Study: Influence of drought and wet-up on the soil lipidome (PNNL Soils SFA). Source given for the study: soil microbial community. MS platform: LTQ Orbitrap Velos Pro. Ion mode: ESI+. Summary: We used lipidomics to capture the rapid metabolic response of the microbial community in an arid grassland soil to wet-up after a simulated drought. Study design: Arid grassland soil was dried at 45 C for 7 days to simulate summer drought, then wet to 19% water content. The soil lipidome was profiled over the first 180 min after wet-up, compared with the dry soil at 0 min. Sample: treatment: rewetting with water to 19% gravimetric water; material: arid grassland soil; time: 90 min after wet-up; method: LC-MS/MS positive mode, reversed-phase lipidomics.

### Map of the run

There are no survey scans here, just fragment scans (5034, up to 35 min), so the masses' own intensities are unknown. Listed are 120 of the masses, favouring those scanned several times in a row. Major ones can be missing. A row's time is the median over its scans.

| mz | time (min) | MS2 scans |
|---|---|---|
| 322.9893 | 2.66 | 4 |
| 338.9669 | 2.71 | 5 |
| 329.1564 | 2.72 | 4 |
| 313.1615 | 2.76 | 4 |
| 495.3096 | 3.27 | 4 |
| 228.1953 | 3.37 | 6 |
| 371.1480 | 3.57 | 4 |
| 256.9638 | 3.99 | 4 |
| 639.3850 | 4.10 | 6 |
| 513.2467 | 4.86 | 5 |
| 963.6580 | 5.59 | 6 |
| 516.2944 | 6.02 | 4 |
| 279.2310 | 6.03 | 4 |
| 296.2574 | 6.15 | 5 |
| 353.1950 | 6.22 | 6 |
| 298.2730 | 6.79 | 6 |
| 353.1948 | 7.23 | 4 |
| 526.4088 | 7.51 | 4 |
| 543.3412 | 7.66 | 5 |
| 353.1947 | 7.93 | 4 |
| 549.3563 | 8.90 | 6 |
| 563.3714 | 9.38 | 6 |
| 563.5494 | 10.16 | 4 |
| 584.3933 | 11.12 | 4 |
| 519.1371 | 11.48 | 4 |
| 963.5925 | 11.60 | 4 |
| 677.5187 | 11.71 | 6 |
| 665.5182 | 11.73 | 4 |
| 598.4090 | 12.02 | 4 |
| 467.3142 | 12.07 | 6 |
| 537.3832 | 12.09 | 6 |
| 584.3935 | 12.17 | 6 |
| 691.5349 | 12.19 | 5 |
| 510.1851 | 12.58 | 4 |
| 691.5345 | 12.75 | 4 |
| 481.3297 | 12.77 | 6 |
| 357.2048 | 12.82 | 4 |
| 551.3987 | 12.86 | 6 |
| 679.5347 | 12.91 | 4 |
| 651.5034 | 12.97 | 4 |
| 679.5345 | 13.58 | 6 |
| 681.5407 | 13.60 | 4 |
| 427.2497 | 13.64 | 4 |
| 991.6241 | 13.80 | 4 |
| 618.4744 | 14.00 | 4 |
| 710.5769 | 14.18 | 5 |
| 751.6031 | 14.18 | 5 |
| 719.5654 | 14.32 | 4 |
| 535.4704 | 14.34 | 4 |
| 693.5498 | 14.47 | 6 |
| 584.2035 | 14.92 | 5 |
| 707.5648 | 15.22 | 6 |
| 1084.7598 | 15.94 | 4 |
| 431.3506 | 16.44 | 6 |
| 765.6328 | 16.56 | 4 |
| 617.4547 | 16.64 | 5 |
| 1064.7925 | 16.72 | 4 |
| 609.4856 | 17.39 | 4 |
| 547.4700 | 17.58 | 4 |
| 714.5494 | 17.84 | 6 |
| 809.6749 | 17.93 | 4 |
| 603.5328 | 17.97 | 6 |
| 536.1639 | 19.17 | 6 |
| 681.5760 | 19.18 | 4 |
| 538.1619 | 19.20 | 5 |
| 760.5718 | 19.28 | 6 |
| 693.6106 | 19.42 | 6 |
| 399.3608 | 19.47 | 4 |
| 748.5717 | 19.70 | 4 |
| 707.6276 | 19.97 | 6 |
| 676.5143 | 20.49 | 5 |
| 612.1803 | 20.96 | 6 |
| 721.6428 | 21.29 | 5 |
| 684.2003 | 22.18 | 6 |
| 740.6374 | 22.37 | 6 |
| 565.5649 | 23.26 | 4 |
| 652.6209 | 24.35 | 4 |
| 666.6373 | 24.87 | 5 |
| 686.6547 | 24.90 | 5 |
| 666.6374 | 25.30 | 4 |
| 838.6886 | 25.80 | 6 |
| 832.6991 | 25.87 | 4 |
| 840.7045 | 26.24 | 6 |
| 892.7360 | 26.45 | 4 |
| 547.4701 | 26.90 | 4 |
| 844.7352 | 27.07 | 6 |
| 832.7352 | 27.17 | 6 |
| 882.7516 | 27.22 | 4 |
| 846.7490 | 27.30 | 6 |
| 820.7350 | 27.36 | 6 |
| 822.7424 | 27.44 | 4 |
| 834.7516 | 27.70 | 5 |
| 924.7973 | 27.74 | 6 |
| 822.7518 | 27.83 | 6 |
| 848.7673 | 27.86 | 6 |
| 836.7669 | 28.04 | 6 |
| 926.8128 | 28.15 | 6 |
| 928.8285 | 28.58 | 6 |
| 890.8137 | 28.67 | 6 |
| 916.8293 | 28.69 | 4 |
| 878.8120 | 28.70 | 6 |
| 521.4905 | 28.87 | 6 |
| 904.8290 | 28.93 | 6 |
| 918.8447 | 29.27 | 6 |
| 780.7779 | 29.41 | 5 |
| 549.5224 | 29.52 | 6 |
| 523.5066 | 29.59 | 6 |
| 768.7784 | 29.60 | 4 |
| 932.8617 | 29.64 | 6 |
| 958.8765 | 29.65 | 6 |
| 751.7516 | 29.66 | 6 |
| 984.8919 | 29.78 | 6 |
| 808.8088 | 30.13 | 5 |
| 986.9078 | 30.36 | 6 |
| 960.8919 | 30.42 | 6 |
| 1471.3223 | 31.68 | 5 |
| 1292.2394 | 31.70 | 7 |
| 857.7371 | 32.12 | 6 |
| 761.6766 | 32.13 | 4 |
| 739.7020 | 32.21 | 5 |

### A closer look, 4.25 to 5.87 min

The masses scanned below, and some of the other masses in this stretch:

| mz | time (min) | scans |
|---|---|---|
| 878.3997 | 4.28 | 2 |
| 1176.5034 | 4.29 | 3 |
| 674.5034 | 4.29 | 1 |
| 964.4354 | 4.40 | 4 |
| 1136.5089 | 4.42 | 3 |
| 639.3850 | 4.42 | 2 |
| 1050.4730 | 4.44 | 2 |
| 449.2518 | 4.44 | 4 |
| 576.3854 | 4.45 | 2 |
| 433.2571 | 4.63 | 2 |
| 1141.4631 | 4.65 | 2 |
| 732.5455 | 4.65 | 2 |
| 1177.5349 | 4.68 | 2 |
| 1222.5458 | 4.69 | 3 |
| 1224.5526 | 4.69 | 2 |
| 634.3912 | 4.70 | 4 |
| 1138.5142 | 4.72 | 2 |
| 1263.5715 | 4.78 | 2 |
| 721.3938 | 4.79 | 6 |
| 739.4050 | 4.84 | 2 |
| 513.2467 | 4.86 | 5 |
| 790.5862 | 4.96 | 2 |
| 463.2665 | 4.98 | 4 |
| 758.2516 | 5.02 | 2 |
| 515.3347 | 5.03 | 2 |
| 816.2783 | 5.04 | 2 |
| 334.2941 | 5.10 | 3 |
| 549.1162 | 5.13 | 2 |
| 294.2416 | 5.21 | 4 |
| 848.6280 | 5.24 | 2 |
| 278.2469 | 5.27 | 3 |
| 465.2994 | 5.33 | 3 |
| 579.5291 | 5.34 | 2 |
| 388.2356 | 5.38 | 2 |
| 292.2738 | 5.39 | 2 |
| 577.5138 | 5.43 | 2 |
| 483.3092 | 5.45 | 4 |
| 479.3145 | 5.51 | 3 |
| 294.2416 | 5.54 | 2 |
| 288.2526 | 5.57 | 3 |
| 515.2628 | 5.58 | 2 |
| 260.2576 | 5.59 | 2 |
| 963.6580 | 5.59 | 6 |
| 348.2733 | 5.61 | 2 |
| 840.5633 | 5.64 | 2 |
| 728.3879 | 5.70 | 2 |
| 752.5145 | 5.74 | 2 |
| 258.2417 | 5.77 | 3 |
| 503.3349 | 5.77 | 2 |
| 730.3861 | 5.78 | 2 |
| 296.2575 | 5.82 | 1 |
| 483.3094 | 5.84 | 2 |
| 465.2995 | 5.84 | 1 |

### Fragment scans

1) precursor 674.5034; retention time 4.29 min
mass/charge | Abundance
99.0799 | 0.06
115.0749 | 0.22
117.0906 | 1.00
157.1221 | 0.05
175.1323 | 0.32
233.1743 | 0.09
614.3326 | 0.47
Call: [M+NH4]+ of C33H68O12; best candidate, uncertain: PPG (11), CC(O)COC(C)COC(C)COC(C)COC(C)COC(C)COC(C)COC(C)COC(C)COC(C)COC(C)CO. Class: Organooxygen compounds.
Ranked candidates for C33H68O12 [M+NH4]+: PPG (11), CC(O)COC(C)COC(C)COC(C)COC(C)COC(C)COC(C)COC(C)COC(C)COC(C)COC(C)CO: 0.69 | not listed: 0.31
Fragment ions: 99.0799 C6H11O+ | 115.0749 C6H11O2+ | 117.0906 C6H13O2+ | 157.1221 C9H17O2+ | 175.1323 C9H19O3+ | 233.1743 C12H25O4+

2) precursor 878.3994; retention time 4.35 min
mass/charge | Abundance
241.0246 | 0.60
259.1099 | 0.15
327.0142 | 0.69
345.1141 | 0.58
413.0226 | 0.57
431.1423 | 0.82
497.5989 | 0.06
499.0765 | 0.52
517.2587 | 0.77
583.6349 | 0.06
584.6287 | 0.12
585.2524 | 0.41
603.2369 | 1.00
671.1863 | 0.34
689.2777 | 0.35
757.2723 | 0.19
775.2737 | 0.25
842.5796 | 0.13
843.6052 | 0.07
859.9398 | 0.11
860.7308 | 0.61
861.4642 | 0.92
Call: Tentative composition C40H64NO20+. Another ion of the same compound would help confirm this.
Fragment ions: 259.1099 C19H15O+ | 345.1141 C25H15NO+• | 431.1423 C33H19O+ | 499.0765 C13H23O20+ | 585.2524 C28H41O13+ | 603.2369 C23H41NO17+• | 671.1863 C25H37NO20+•

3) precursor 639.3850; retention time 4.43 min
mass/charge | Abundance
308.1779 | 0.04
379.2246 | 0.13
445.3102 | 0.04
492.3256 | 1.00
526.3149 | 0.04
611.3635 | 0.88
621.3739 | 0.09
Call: Tentative composition C34H51N6O6+. A better scan would help confirm this.
Fragment ions: 611.3635 C33H49N5O6+• | 621.3739 C34H49N6O5+ loss of H2O

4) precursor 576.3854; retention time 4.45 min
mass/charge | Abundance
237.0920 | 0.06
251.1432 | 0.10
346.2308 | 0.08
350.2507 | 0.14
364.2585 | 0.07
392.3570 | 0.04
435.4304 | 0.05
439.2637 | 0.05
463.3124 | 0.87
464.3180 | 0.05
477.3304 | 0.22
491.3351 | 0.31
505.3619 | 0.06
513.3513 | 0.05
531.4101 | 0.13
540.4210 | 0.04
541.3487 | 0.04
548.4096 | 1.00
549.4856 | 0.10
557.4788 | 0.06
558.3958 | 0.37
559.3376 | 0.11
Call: Tentative composition C29H50N7O5+. A better scan would help confirm this.

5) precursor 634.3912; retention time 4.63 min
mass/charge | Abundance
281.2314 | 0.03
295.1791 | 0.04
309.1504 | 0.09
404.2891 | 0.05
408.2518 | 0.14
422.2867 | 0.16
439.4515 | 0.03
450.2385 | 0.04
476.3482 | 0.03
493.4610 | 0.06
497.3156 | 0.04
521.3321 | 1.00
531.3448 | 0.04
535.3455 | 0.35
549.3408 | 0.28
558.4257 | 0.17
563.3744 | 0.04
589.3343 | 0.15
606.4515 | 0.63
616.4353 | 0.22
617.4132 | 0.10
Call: Tentative composition C31H52N7O7+. A better scan would help confirm this.
Fragment ions: 295.1791 C19H23N2O+ | 309.1504 C9H21N6O6+ | 404.2891 C23H38N3O3+ | 408.2518 C26H34NO3+ | 521.3321 C27H45N4O6+ loss of C4H7N3O | 589.3343 C29H45N6O7+ loss of C2H7N

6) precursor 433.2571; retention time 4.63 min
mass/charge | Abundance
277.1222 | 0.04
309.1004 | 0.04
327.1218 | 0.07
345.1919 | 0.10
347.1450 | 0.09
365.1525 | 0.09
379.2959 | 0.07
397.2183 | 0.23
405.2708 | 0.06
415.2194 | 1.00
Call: Ion formula C25H37O6+; adduct and structure open. A better scan would help confirm this. Much of the strong signal is not assigned to this ion.

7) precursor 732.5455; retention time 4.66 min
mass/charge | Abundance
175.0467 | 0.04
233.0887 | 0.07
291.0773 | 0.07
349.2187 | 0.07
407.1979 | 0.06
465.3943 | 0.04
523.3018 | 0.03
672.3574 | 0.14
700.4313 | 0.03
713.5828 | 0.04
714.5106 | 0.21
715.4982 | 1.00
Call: Ion formula C36H78NO13+; adduct and structure open. A better scan would help confirm this. Much of the strong signal is not assigned to this ion.

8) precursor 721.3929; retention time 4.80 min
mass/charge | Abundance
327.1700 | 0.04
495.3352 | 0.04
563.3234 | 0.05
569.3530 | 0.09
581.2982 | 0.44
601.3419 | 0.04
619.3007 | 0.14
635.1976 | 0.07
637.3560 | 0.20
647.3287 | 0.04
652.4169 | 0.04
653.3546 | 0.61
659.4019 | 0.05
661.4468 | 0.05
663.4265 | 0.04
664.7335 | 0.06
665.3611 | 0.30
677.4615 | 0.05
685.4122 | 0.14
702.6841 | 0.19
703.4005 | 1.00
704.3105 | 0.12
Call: Tentative composition C43H53N4O6+. A better scan would help confirm this.

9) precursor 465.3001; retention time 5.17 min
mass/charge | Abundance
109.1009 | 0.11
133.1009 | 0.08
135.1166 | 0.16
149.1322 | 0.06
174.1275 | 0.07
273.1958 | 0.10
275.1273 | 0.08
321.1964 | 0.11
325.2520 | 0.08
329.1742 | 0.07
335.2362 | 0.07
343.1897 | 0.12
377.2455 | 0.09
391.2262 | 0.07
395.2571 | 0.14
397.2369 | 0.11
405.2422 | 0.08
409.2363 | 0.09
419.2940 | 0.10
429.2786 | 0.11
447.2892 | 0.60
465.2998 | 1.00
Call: Ion formula C30H41O4+; adduct and structure open.
Fragment ions: 109.1009 C8H13+ | 133.1009 C10H13+ | 135.1166 C10H15+ | 149.1322 C11H17+ | 275.1273 C16H19O4+ loss of C14H22 | 325.2520 C23H33O+ loss of C7H8O3 | 329.1742 C20H25O4+ loss of C10H16 | 335.2362 C24H31O+ loss of C6H10O3 | 343.1897 C21H27O4+ loss of C9H14 | 377.2455 C26H33O2+ loss of C4H8O2 | 391.2262 C26H31O3+ loss of C4H10O | 395.2571 C26H35O3+ loss of C4H6O | 397.2369 C25H33O4+ loss of C5H8 | 405.2422 C27H33O3+ loss of C3H8O | 409.2363 C26H33O4+ loss of C4H8 | 419.2940 C29H39O2+ loss of CH2O2 | 429.2786 C30H37O2+ loss of 2 H2O | 447.2892 C30H39O3+ loss of H2O | 465.2998 precursor

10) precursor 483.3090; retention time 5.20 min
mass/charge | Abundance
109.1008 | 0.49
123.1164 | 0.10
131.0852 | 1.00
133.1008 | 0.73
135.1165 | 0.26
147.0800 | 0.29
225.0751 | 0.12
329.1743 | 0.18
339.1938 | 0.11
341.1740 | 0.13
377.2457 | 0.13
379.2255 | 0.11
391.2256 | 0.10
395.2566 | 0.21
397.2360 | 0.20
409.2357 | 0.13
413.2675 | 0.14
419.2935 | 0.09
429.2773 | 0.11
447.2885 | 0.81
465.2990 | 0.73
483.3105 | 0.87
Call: Ion formula C30H43O5+; adduct and structure open.
Fragment ions: 109.1008 C8H13+ | 123.1164 C9H15+ | 131.0852 C10H11+ | 133.1008 C10H13+ | 135.1165 C10H15+ | 147.0800 C10H11O+ | 225.0751 C11H13O5+ | 329.1743 C20H25O4+ loss of C10H18O | 339.1938 C22H27O3+ loss of C8H16O2 | 341.1740 C21H25O4+ loss of C9H18O | 377.2457 C26H33O2+ loss of C4H10O3 | 379.2255 C25H31O3+ loss of C5H12O2 | 395.2566 C26H35O3+ loss of C4H8O2 | 397.2360 C25H33O4+ loss of C5H10O | 409.2357 C26H33O4+ loss of C4H10O | 413.2675 C26H37O4+ loss of C4H6O | 419.2935 C29H39O2+ loss of CH2O2 + H2O | 429.2773 C30H37O2+ loss of 3 H2O | 447.2885 C30H39O3+ loss of 2 H2O | 465.2990 C30H41O4+ loss of H2O | 483.3105 precursor

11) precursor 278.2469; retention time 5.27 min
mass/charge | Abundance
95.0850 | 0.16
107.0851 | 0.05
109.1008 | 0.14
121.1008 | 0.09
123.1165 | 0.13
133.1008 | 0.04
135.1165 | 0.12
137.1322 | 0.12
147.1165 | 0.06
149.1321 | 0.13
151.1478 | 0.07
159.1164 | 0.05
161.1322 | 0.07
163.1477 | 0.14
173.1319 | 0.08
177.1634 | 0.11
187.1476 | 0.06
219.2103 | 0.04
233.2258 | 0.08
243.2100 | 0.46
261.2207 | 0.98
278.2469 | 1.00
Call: Ion formula C18H32NO+; adduct and structure open.
Fragment ions: 95.0850 C7H11+ loss of C11H21NO | 107.0851 C8H11+ loss of C10H21NO | 109.1008 C8H13+ loss of C10H19NO | 121.1008 C9H13+ loss of C9H19NO | 123.1165 C9H15+ loss of C9H17NO | 133.1008 C10H13+ loss of C8H19NO | 135.1165 C10H15+ loss of C8H17NO | 137.1322 C10H17+ loss of C8H15NO | 147.1165 C11H15+ loss of C7H17NO | 149.1321 C11H17+ loss of C7H15NO | 151.1478 C11H19+ loss of C7H13NO | 161.1322 C12H17+ loss of C6H15NO | 163.1477 C12H19+ loss of C6H13NO | 177.1634 C13H21+ loss of C5H11NO | 219.2103 C16H27+ loss of C2H5NO | 233.2258 C17H29+ loss of CH3NO | 243.2100 C18H27+ loss of H2O + NH3 | 261.2207 C18H29O+ loss of NH3 | 278.2469 precursor

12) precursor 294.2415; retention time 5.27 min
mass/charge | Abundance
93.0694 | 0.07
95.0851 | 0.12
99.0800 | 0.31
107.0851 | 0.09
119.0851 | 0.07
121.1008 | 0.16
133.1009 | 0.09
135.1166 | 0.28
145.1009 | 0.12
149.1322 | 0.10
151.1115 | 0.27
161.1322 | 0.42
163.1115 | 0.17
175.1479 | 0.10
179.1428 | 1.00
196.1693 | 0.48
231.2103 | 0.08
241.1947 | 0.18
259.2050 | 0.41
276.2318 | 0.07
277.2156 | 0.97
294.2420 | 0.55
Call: Ion formula C18H32NO2+; adduct and structure open.
Fragment ions: 93.0694 C7H9+ | 95.0851 C7H11+ loss of C11H21NO2 | 99.0800 C6H11O+ loss of C12H21NO | 107.0851 C8H11+ loss of C10H21NO2 | 119.0851 C9H11+ loss of C9H21NO2 | 121.1008 C9H13+ loss of C9H19NO2 | 133.1009 C10H13+ loss of C8H19NO2 | 135.1166 C10H15+ loss of C8H17NO2 | 145.1009 C11H13+ | 149.1322 C11H17+ loss of C7H15NO2 | 151.1115 C10H15O+ loss of C8H17NO | 161.1322 C12H17+ loss of C6H15NO2 | 163.1115 C11H15O+ loss of C7H17NO | 175.1479 C13H19+ loss of C5H13NO2 | 179.1428 C12H19O+ loss of C6H13NO | 196.1693 C12H22NO+ loss of C6H10O | 231.2103 C17H27+ loss of CH5NO2 | 241.1947 C18H25+ loss of 2 H2O + NH3 | 259.2050 C18H27O+ loss of H2O + NH3 | 276.2318 C18H30NO+ loss of H2O | 277.2156 C18H29O2+ loss of NH3 | 294.2420 precursor

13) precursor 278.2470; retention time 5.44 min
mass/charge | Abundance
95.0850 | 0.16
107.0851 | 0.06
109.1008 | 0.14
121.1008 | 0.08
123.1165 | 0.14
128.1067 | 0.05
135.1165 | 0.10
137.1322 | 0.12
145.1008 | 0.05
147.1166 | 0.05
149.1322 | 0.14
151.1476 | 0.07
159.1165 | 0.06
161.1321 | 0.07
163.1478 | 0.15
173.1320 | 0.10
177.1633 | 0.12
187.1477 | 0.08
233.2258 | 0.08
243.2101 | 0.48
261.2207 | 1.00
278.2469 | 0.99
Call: Ion formula C18H32NO+; adduct and structure open.
Fragment ions: 95.0850 C7H11+ loss of C11H21NO | 107.0851 C8H11+ loss of C10H21NO | 109.1008 C8H13+ loss of C10H19NO | 121.1008 C9H13+ loss of C9H19NO | 123.1165 C9H15+ loss of C9H17NO | 128.1067 C7H14NO+ loss of C11H18 | 135.1165 C10H15+ loss of C8H17NO | 137.1322 C10H17+ loss of C8H15NO | 145.1008 C11H13+ | 147.1166 C11H15+ loss of C7H17NO | 149.1322 C11H17+ loss of C7H15NO | 151.1476 C11H19+ loss of C7H13NO | 161.1321 C12H17+ loss of C6H15NO | 163.1478 C12H19+ loss of C6H13NO | 177.1633 C13H21+ loss of C5H11NO | 233.2258 C17H29+ loss of CH3NO | 243.2101 C18H27+ loss of H2O + NH3 | 261.2207 C18H29O+ loss of NH3 | 278.2469 precursor

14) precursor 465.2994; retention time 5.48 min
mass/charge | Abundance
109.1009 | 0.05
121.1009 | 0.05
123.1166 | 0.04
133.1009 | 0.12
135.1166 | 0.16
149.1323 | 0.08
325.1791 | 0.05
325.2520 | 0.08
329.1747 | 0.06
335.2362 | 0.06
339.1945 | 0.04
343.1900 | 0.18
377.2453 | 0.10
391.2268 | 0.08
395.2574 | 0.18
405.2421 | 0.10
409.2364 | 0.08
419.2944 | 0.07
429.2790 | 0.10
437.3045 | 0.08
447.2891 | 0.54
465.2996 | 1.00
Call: Ion formula C30H41O4+; adduct and structure open.
Fragment ions: 109.1009 C8H13+ | 121.1009 C9H13+ | 123.1166 C9H15+ | 133.1009 C10H13+ | 135.1166 C10H15+ | 149.1323 C11H17+ | 325.1791 C21H25O3+ loss of C9H16O | 325.2520 C23H33O+ loss of C7H8O3 | 329.1747 C20H25O4+ loss of C10H16 | 335.2362 C24H31O+ loss of C6H10O3 | 339.1945 C22H27O3+ loss of C8H14O | 343.1900 C21H27O4+ loss of C9H14 | 377.2453 C26H33O2+ loss of C4H8O2 | 391.2268 C26H31O3+ loss of C4H10O | 395.2574 C26H35O3+ loss of C4H6O | 405.2421 C27H33O3+ loss of C3H8O | 409.2364 C26H33O4+ loss of C4H8 | 419.2944 C29H39O2+ loss of CH2O2 | 429.2790 C30H37O2+ loss of 2 H2O | 437.3045 C29H41O3+ loss of CO | 447.2891 C30H39O3+ loss of H2O | 465.2996 precursor

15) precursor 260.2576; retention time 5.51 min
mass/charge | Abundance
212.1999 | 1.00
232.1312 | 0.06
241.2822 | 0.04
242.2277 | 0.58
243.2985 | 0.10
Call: Ion formula C15H34NO2+; adduct and structure open.
Fragment ions: 212.1999 C13H26NO+

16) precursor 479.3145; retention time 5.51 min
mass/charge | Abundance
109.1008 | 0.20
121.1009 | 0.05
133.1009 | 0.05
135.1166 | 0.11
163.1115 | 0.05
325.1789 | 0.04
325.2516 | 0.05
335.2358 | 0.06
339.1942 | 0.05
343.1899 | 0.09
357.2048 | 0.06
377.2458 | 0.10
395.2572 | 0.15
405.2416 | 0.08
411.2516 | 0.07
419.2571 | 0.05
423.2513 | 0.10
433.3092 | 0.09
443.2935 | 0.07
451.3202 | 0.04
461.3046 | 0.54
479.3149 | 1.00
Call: Tentative composition C31H43O4+. Another ion of the same compound would help confirm this.
Fragment ions: 109.1008 C8H13+ | 121.1009 C9H13+ | 133.1009 C10H13+ | 135.1166 C10H15+ | 163.1115 C11H15O+ | 325.1789 C21H25O3+ loss of C10H18O | 325.2516 C23H33O+ loss of C8H10O3 | 335.2358 C24H31O+ loss of C7H12O3 | 339.1942 C22H27O3+ loss of C9H16O | 343.1899 C21H27O4+ loss of C10H16 | 357.2048 C22H29O4+ loss of C9H14 | 377.2458 C26H33O2+ loss of C5H10O2 | 395.2572 C26H35O3+ loss of C5H8O | 405.2416 C27H33O3+ loss of C4H10O | 411.2516 C26H35O4+ loss of C5H8 | 419.2571 C28H35O3+ loss of C3H8O | 423.2513 C27H35O4+ loss of C4H8 | 433.3092 C30H41O2+ loss of CH2O2 | 443.2935 C31H39O2+ loss of 2 H2O | 451.3202 C30H43O3+ loss of CO | 461.3046 C31H41O3+ loss of H2O | 479.3149 precursor

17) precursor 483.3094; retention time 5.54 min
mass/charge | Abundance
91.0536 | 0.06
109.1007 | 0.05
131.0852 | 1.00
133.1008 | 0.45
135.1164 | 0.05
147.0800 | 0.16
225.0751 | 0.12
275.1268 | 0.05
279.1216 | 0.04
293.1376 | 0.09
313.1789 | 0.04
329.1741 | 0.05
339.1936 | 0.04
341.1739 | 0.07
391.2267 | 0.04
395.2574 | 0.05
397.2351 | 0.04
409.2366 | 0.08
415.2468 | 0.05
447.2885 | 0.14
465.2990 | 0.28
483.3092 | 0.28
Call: Ion formula C30H43O5+; adduct and structure open.
Fragment ions: 91.0536 C7H7+ | 109.1007 C8H13+ | 131.0852 C10H11+ | 133.1008 C10H13+ | 135.1164 C10H15+ | 147.0800 C10H11O+ | 225.0751 C11H13O5+ | 275.1268 C16H19O4+ | 279.1216 C15H19O5+ | 293.1376 C16H21O5+ loss of C14H22 | 329.1741 C20H25O4+ loss of C10H18O | 341.1739 C21H25O4+ loss of C9H18O | 395.2574 C26H35O3+ loss of C4H8O2 | 409.2366 C26H33O4+ loss of C4H10O | 415.2468 C25H35O5+ loss of C5H8 | 447.2885 C30H39O3+ loss of 2 H2O | 465.2990 C30H41O4+ loss of H2O | 483.3092 precursor

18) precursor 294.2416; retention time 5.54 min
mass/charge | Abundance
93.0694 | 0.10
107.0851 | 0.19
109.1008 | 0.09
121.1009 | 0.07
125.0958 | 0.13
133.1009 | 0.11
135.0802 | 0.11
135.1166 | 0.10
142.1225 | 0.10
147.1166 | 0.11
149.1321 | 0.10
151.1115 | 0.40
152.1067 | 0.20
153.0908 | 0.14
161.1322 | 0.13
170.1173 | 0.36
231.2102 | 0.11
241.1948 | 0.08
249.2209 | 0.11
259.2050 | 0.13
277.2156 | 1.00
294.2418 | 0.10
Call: Ion formula C18H32NO2+; adduct and structure open. Class: Fatty Acyls.
Fragment ions: 93.0694 C7H9+ | 107.0851 C8H11+ loss of C10H21NO2 | 109.1008 C8H13+ loss of C10H19NO2 | 121.1009 C9H13+ loss of C9H19NO2 | 125.0958 C8H13O+ loss of C10H19NO | 133.1009 C10H13+ loss of C8H19NO2 | 135.0802 C9H11O+ loss of C9H21NO | 135.1166 C10H15+ loss of C8H17NO2 | 142.1225 C8H16NO+ loss of C10H16O | 147.1166 C11H15+ loss of C7H17NO2 | 149.1321 C11H17+ loss of C7H15NO2 | 151.1115 C10H15O+ loss of C8H17NO | 152.1067 C9H14NO+ loss of C9H18O | 153.0908 C9H13O2+ loss of C9H19N | 161.1322 C12H17+ loss of C6H15NO2 | 170.1173 C9H16NO2+ loss of C9H16 | 231.2102 C17H27+ loss of CH5NO2 | 241.1948 C18H25+ loss of 2 H2O + NH3 | 249.2209 C17H29O+ loss of CH3NO | 259.2050 C18H27O+ loss of H2O + NH3 | 277.2156 C18H29O2+ loss of NH3 | 294.2418 precursor

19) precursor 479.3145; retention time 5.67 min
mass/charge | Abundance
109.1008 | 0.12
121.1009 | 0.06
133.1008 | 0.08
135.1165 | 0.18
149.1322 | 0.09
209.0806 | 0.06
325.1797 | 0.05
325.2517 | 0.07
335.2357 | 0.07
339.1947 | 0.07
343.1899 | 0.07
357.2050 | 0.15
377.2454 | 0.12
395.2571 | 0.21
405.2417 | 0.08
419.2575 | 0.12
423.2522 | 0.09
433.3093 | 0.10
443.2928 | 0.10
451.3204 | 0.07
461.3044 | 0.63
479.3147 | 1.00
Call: Tentative composition C31H43O4+. Another ion of the same compound would help confirm this.
Fragment ions: 109.1008 C8H13+ | 121.1009 C9H13+ | 133.1008 C10H13+ | 135.1165 C10H15+ | 149.1322 C11H17+ | 209.0806 C11H13O4+ | 325.1797 C21H25O3+ loss of C10H18O | 325.2517 C23H33O+ loss of C8H10O3 | 335.2357 C24H31O+ loss of C7H12O3 | 339.1947 C22H27O3+ loss of C9H16O | 343.1899 C21H27O4+ loss of C10H16 | 357.2050 C22H29O4+ loss of C9H14 | 377.2454 C26H33O2+ loss of C5H10O2 | 395.2571 C26H35O3+ loss of C5H8O | 405.2417 C27H33O3+ loss of C4H10O | 419.2575 C28H35O3+ loss of C3H8O | 423.2522 C27H35O4+ loss of C4H8 | 433.3093 C30H41O2+ loss of CH2O2 | 443.2928 C31H39O2+ loss of 2 H2O | 451.3204 C30H43O3+ loss of CO | 461.3044 C31H41O3+ loss of H2O | 479.3147 precursor

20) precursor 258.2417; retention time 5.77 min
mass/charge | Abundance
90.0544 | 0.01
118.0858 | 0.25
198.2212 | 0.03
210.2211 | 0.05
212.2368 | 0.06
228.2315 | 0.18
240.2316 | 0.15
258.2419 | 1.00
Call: Ion formula C15H32NO2+; adduct and structure open.
Fragment ions: 90.0544 C3H8NO2+ loss of C12H24 | 118.0858 C5H12NO2+ loss of C10H20 | 198.2212 C13H28N+ loss of C2H4O2 | 210.2211 C14H28N+ loss of CH4O2 | 212.2368 C14H30N+ loss of CH2O2 | 228.2315 C14H30NO+ loss of CH2O | 240.2316 C15H30NO+ loss of H2O | 258.2419 precursor

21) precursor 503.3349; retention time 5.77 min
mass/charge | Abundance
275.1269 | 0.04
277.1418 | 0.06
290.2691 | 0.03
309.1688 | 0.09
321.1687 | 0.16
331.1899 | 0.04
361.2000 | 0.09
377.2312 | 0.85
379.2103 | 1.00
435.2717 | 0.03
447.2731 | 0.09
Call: Ion formula C30H47O6+; adduct and structure open.
Fragment ions: 277.1418 C16H21O4+ | 309.1688 C17H25O5+ loss of C13H22O | 321.1687 C18H25O5+ loss of C12H22O | 361.2000 C21H29O5+ loss of C9H18O | 377.2312 C22H33O5+ loss of C8H14O | 379.2103 C21H31O6+ loss of C9H16 | 447.2731 C26H39O6+ loss of C4H8

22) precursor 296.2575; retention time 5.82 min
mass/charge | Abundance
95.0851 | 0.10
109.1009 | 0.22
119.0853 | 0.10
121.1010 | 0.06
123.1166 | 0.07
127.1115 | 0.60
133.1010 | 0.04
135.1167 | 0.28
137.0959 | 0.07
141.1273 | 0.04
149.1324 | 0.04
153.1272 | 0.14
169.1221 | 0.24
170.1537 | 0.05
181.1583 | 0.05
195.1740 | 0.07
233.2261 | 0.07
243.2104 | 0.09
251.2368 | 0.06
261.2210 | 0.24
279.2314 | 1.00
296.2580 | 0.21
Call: Ion formula C18H34NO2+; adduct and structure open.
Fragment ions: 95.0851 C7H11+ | 109.1009 C8H13+ loss of C10H21NO2 | 119.0853 C9H11+ | 121.1010 C9H13+ loss of C9H21NO2 | 123.1166 C9H15+ loss of C9H19NO2 | 127.1115 C8H15O+ loss of C10H19NO | 135.1167 C10H15+ loss of C8H19NO2 | 137.0959 C9H13O+ loss of C9H21NO | 153.1272 C10H17O+ loss of C8H17NO | 169.1221 C10H17O2+ loss of C8H17N | 170.1537 C10H20NO+ loss of C8H14O | 181.1583 C12H21O+ loss of C6H13NO | 195.1740 C13H23O+ loss of C5H11NO | 233.2261 C17H29+ loss of CH5NO2 | 243.2104 C18H27+ loss of 2 H2O + NH3 | 251.2368 C17H31O+ loss of CH3NO | 261.2210 C18H29O+ loss of H2O + NH3 | 279.2314 C18H31O2+ loss of NH3 | 296.2580 precursor

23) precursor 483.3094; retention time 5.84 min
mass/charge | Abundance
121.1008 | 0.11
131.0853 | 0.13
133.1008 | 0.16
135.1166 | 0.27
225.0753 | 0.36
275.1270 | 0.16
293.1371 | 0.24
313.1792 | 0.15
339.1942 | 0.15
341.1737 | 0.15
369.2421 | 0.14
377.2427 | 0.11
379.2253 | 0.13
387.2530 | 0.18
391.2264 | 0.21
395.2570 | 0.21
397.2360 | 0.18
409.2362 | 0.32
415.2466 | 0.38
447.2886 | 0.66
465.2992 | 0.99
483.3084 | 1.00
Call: Ion formula C30H43O5+; adduct and structure open.
Fragment ions: 121.1008 C9H13+ | 131.0853 C10H11+ | 133.1008 C10H13+ | 135.1166 C10H15+ | 225.0753 C11H13O5+ | 275.1270 C16H19O4+ | 293.1371 C16H21O5+ loss of C14H22 | 313.1792 C20H25O3+ loss of C10H18O2 | 339.1942 C22H27O3+ loss of C8H16O2 | 341.1737 C21H25O4+ loss of C9H18O | 369.2421 C24H33O3+ loss of C6H10O2 | 379.2253 C25H31O3+ loss of C5H12O2 | 387.2530 C24H35O4+ loss of C6H8O | 395.2570 C26H35O3+ loss of C4H8O2 | 397.2360 C25H33O4+ loss of C5H10O | 409.2362 C26H33O4+ loss of C4H10O | 415.2466 C25H35O5+ loss of C5H8 | 447.2886 C30H39O3+ loss of 2 H2O | 465.2992 C30H41O4+ loss of H2O | 483.3084 precursor

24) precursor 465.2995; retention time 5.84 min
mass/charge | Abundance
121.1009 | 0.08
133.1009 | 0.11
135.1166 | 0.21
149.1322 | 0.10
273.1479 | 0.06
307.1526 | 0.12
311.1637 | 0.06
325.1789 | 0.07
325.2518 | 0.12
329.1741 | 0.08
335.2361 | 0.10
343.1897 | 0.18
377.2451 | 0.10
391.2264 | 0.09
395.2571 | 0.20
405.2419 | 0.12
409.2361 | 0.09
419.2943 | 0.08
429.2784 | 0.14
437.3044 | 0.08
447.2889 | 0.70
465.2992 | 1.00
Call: Ion formula C30H41O4+; adduct and structure open.
Fragment ions: 121.1009 C9H13+ | 133.1009 C10H13+ | 135.1166 C10H15+ | 149.1322 C11H17+ | 273.1479 C17H21O3+ loss of C13H20O | 311.1637 C20H23O3+ loss of C10H18O | 325.1789 C21H25O3+ loss of C9H16O | 325.2518 C23H33O+ loss of C7H8O3 | 329.1741 C20H25O4+ loss of C10H16 | 335.2361 C24H31O+ loss of C6H10O3 | 343.1897 C21H27O4+ loss of C9H14 | 377.2451 C26H33O2+ loss of C4H8O2 | 391.2264 C26H31O3+ loss of C4H10O | 395.2571 C26H35O3+ loss of C4H6O | 405.2419 C27H33O3+ loss of C3H8O | 409.2361 C26H33O4+ loss of C4H8 | 419.2943 C29H39O2+ loss of CH2O2 | 429.2784 C30H37O2+ loss of 2 H2O | 437.3044 C29H41O3+ loss of CO | 447.2889 C30H39O3+ loss of H2O | 465.2992 precursor

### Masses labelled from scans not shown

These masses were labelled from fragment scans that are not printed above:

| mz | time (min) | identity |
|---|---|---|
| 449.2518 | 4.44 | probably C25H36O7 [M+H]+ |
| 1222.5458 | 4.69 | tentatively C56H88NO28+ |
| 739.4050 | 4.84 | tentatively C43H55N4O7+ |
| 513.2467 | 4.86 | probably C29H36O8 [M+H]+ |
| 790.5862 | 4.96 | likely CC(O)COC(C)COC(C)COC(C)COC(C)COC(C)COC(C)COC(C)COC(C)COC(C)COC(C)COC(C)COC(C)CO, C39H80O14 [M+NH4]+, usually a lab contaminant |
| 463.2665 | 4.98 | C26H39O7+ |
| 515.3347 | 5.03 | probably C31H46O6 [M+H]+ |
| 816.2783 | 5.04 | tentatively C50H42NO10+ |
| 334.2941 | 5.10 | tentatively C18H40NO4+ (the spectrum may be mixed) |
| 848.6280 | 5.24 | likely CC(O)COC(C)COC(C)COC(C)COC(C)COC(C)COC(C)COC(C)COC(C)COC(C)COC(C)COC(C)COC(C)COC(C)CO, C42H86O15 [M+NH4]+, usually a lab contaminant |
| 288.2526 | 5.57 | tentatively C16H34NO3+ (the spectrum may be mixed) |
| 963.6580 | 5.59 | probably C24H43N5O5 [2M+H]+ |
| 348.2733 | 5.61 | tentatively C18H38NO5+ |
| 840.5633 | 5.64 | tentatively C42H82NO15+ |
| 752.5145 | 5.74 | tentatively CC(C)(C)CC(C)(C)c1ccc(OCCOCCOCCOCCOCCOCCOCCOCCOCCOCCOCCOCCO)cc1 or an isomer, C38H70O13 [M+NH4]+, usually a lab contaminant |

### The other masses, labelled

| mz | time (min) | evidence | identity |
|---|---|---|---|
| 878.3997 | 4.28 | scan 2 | tentatively C40H64NO20+ |
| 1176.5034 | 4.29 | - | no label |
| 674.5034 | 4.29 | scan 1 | tentatively PPG (11), C33H68O12 [M+NH4]+, usually a lab contaminant |
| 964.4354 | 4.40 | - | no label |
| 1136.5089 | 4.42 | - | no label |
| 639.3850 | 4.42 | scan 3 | tentatively C34H51N6O6+ |
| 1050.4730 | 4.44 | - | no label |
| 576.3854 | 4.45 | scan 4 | tentatively C29H50N7O5+ |
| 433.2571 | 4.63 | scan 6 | probably C25H37O6+ (the spectrum may be mixed) |
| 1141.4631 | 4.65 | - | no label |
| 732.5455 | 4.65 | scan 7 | probably C36H78NO13+ (the spectrum may be mixed) |
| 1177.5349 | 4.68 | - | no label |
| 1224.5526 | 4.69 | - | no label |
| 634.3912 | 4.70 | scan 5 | tentatively C31H52N7O7+ |
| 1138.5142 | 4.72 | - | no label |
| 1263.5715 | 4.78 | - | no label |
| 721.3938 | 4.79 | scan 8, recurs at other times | tentatively C43H53N4O6+ (perhaps background, or a peak's tail) |
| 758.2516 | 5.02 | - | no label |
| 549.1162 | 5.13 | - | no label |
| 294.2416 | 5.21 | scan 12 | C18H32NO2+ |
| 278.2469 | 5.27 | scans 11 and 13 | C18H32NO+ |
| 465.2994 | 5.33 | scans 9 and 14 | C30H41O4+ |
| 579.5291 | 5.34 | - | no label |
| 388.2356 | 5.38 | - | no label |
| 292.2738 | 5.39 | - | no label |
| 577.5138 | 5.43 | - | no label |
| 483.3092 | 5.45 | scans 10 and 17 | C30H43O5+ |
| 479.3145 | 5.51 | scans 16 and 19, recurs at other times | tentatively C31H43O4+ (perhaps background, or a peak's tail) |
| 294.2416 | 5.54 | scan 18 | C18H32NO2+ |
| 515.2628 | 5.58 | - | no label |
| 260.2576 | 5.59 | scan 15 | C15H34NO2+ |
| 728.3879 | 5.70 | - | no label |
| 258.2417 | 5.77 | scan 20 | C15H32NO2+ |
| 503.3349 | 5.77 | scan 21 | C30H47O6+ |
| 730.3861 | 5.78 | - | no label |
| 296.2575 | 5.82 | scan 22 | C18H34NO2+ |
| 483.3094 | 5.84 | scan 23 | C30H43O5+ |
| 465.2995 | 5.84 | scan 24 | C30H41O4+ |